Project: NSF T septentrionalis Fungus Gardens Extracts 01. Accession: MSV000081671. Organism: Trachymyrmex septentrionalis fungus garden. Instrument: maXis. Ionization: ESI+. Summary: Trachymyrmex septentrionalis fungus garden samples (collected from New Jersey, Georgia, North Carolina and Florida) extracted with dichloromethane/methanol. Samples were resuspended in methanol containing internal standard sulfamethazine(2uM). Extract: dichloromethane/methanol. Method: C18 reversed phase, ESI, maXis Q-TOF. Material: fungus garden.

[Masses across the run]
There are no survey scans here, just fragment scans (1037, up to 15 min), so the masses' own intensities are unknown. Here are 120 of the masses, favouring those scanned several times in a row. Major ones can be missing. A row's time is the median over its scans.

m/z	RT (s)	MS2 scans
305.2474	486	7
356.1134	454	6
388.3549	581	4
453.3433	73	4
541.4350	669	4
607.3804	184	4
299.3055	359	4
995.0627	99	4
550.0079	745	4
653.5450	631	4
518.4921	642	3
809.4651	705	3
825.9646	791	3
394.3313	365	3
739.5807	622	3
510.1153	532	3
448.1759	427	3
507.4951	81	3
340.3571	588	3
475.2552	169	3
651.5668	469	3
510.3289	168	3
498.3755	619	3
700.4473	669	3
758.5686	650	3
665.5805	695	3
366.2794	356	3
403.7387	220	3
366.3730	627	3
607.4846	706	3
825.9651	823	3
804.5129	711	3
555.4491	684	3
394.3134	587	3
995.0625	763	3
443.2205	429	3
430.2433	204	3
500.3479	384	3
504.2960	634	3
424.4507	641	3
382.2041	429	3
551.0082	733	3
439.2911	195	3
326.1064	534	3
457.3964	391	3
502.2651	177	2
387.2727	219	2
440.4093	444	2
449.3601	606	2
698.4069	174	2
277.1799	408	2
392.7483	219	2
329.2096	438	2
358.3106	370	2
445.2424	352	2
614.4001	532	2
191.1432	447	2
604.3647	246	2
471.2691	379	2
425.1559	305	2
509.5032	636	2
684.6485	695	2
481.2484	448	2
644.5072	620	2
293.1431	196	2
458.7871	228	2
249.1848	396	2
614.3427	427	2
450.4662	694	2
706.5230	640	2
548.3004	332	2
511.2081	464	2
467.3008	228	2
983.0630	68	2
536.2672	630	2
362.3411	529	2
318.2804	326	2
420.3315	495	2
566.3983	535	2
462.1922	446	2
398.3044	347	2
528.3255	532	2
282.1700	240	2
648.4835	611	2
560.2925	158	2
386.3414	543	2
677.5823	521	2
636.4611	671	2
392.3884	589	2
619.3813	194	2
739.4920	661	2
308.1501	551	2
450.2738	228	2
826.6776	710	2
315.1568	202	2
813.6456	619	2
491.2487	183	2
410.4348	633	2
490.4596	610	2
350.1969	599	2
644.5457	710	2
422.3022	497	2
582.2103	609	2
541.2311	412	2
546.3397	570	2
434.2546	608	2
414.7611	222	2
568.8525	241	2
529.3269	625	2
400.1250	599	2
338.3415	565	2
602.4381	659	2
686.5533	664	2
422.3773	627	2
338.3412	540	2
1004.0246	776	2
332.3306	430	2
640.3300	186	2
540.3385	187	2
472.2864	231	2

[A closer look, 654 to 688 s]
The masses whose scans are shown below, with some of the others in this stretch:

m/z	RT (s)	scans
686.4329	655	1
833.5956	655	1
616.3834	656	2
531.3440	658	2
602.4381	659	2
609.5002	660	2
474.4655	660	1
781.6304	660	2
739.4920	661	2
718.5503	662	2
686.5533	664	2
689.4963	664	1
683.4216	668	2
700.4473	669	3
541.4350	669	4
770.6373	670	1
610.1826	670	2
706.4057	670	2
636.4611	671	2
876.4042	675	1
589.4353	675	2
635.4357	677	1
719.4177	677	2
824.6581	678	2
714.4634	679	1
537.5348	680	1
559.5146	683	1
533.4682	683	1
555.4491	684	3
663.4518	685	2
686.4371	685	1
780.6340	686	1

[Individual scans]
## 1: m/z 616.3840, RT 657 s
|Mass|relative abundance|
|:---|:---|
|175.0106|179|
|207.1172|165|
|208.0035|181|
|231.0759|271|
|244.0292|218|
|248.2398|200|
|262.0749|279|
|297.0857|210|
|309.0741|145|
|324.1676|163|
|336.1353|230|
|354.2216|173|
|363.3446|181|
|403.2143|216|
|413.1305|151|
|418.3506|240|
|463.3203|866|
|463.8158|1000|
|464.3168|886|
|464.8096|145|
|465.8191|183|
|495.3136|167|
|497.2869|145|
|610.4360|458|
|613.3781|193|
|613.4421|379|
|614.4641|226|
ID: Ion formula probably C35H54NO8+.

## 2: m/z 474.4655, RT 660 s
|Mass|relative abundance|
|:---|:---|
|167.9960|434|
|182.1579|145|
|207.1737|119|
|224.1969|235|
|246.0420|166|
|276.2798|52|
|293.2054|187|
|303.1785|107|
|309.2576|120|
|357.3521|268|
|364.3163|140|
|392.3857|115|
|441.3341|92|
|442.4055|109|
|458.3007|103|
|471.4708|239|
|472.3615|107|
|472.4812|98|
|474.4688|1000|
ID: Ion formula probably C32H60NO+. A better scan would help confirm this. Much of the strong signal is not assigned to this ion.

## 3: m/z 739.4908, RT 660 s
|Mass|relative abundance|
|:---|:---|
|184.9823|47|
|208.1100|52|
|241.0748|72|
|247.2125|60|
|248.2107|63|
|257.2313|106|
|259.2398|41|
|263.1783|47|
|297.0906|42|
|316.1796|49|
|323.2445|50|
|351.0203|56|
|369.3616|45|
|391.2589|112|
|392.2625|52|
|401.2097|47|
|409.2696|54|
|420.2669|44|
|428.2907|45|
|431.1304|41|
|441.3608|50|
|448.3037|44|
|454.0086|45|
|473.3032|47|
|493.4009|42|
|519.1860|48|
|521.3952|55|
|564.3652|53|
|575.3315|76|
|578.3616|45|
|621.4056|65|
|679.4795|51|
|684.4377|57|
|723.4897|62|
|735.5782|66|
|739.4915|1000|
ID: Ion formula probably C41H72O9P+. Another ion of the same compound would help confirm this.

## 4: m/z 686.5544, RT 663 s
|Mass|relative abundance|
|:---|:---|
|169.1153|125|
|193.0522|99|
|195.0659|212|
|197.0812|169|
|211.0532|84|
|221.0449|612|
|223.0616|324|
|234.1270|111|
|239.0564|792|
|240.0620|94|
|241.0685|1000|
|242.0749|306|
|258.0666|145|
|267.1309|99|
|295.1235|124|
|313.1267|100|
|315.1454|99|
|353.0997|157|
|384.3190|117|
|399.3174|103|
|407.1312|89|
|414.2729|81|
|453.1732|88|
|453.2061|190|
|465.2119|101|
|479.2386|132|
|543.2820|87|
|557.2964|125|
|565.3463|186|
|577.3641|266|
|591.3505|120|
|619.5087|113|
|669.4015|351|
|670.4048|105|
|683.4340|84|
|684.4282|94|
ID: Ion formula probably C39H76NO8+. A better scan would help confirm this.

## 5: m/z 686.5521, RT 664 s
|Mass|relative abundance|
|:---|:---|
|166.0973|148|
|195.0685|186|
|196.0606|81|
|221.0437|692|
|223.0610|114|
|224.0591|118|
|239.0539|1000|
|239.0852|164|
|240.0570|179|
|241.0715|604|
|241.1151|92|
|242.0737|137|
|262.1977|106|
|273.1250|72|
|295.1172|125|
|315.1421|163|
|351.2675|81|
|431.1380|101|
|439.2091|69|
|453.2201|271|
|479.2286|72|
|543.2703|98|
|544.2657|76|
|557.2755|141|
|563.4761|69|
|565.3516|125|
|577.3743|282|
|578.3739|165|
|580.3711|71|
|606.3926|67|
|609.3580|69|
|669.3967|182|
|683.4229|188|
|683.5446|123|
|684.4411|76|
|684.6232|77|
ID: Ion formula probably C39H76NO8+. A better scan would help confirm this.
Peak formulas, by exact mass: m/z 351.2675 C25H35O+; m/z 315.1421 C15H23O7+; m/z 295.1172 C15H19O6+; m/z 241.0715 C11H13O6+; m/z 239.0539 C11H11O6+; m/z 223.0610 C11H11O5+; m/z 221.0437 C11H9O5+; m/z 196.0606 C9H10NO4+; m/z 195.0685 C13H9NO+•

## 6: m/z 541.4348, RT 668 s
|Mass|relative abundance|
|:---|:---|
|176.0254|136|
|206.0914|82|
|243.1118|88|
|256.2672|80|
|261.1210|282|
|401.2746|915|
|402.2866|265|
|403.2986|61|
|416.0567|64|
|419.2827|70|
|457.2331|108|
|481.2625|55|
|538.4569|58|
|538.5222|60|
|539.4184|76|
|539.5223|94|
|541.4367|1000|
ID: Ion formula probably C30H63NaO4P+. A better scan would help confirm this.

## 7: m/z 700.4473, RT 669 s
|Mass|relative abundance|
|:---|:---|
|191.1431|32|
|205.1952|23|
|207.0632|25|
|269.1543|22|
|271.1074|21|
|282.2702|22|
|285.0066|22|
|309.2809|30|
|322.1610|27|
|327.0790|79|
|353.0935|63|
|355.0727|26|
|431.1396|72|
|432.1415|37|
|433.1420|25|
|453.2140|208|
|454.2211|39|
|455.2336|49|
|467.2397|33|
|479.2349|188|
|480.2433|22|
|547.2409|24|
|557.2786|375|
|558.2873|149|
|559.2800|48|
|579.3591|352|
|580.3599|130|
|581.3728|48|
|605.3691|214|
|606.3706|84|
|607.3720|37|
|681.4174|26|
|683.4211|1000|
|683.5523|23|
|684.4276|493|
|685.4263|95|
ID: Losses from the precursor: NH3 to 683.4211. No formula scored well. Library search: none.

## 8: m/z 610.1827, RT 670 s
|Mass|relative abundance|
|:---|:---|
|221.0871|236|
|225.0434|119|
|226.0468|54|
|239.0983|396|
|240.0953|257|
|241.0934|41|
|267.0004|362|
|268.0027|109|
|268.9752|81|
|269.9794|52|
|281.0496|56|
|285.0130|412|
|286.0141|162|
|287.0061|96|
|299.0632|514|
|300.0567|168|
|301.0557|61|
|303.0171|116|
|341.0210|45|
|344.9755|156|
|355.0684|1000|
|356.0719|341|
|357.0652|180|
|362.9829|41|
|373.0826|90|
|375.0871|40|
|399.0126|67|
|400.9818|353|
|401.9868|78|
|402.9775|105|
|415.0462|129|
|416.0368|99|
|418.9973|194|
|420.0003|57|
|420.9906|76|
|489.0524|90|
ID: Likely siloxane background ion. A better scan would help confirm this.

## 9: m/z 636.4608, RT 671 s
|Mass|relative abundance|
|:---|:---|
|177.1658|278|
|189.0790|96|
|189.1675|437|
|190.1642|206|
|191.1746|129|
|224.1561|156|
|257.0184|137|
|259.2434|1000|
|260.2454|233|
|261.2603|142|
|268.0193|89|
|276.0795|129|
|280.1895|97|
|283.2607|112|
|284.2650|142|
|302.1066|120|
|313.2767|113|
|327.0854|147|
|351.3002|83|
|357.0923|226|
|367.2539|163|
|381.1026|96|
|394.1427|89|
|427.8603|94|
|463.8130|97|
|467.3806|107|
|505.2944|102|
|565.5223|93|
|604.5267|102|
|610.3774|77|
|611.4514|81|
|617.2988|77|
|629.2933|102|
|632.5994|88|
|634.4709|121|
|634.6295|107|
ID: Ion formula probably C40H62NO5+. A better scan would help confirm this. Much of the strong signal is not assigned to this ion.

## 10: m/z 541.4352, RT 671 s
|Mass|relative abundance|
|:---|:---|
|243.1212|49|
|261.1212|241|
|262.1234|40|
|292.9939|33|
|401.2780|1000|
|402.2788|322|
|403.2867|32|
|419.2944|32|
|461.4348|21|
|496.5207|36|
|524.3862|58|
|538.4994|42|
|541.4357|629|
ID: Ion formula probably C30H63NaO4P+. A better scan would help confirm this.
Peak formulas, by exact mass: m/z 541.4357 precursor; m/z 401.2780 C20H43NaO4P+; m/z 261.1212 C10H23NaO4P+

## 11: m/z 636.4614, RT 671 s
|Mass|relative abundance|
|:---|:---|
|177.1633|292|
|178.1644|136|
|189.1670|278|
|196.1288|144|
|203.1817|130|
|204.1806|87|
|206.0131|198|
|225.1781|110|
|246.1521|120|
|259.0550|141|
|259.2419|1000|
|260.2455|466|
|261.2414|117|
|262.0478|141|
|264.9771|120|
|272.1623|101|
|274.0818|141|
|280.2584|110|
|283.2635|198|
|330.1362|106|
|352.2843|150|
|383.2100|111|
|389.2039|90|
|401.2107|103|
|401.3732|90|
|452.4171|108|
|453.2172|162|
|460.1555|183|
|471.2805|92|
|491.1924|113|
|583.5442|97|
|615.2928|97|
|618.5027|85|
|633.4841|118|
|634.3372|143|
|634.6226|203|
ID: Ion formula probably C40H62NO5+. A better scan would help confirm this. Much of the strong signal is not assigned to this ion.

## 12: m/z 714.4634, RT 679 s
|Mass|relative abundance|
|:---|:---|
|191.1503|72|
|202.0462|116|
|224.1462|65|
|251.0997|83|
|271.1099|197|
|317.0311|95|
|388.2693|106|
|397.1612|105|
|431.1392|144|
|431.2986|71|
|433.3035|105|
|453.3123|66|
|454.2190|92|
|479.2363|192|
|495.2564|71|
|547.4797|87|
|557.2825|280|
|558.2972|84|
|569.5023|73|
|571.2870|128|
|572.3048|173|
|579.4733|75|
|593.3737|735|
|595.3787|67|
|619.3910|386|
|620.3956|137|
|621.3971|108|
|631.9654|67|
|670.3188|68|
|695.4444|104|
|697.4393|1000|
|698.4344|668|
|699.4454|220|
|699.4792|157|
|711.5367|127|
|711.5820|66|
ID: Losses from the precursor: NH3 to 697.4393. No formula scored well. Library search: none.

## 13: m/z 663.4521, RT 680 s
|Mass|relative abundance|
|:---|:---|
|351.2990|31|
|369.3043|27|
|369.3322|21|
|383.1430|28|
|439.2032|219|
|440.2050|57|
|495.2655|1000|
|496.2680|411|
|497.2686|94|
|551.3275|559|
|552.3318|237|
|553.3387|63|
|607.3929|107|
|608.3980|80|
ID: [M+H]+ of Tris(2,4-di-tert-butylphenyl)phosphate (C42H63O4P); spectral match. CC(C)(C)c1cc(C(C)(C)C)ccc1OP(=O)(Oc1ccc(C(C)(C)C)cc1C(C)(C)C)Oc1ccc(C(C)(C)C)cc1C(C)(C)C. Belongs to Organic acids and derivatives > Organic phosphoric acids and derivatives.
Peak formulas, by exact mass: m/z 607.3929 C38H56O4P+ loss of C4H8; m/z 551.3275 C34H48O4P+; m/z 495.2655 C30H40O4P+; m/z 439.2032 C26H32O4P+

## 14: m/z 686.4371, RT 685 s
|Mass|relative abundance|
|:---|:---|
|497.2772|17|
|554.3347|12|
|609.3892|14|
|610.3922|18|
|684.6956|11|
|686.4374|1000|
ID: Ion formula probably C42H63NaO4P+. The selected precursor is its M+1 isotope peak.

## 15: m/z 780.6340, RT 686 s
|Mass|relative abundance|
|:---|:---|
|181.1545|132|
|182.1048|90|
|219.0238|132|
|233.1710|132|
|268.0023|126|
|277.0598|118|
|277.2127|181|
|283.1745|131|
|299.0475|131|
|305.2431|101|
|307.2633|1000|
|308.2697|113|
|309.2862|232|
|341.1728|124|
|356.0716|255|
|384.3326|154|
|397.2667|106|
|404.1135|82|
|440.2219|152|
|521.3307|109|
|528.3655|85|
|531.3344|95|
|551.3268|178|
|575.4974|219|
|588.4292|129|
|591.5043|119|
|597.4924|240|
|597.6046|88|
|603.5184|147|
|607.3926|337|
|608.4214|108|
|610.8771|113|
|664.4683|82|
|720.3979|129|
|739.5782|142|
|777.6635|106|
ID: Ion formula probably C46H86NO8+.

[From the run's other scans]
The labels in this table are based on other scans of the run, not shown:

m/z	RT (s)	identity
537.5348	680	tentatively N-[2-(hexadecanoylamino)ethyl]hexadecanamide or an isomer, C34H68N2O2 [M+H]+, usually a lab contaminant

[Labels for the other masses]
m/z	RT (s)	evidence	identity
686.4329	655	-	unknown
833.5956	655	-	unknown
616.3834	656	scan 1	tentatively C35H54NO8+
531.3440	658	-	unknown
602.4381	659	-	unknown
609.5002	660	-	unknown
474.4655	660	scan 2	tentatively C32H60NO+ (the spectrum may be mixed)
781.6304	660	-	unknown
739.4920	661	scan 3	tentatively C41H72O9P+
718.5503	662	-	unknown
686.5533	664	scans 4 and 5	tentatively C39H76NO8+
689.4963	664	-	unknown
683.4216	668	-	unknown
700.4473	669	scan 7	unknown
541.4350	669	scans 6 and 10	tentatively C30H63NaO4P+
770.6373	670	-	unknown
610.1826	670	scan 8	probably a siloxane background ion
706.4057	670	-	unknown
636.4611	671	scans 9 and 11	tentatively C40H62NO5+ (the spectrum may be mixed)
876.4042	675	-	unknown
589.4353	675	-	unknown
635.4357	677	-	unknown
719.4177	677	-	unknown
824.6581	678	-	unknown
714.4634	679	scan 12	unknown
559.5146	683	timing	probably [M+Na]+ of the molecule that gives 537.5348 (tentatively N-[2-(hexadecanoylamino)ethyl]hexadecanamide or an isomer), usually a lab contaminant
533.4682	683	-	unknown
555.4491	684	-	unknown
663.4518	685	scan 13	putatively Tris(2,4-di-tert-butylphenyl)phosphate, C42H63O4P [M+H]+, usually a lab contaminant
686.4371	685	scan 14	perhaps an isotope peak of C42H63NaO4P+
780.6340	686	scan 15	tentatively C46H86NO8+

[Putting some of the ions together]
- At 680 s, 2 masses probably come from one molecule, tentatively N-[2-(hexadecanoylamino)ethyl]hexadecanamide or an isomer (C34H68N2O2), usually a lab contaminant: 537.5348 [M+H]+ and 559.5146 [M+Na]+.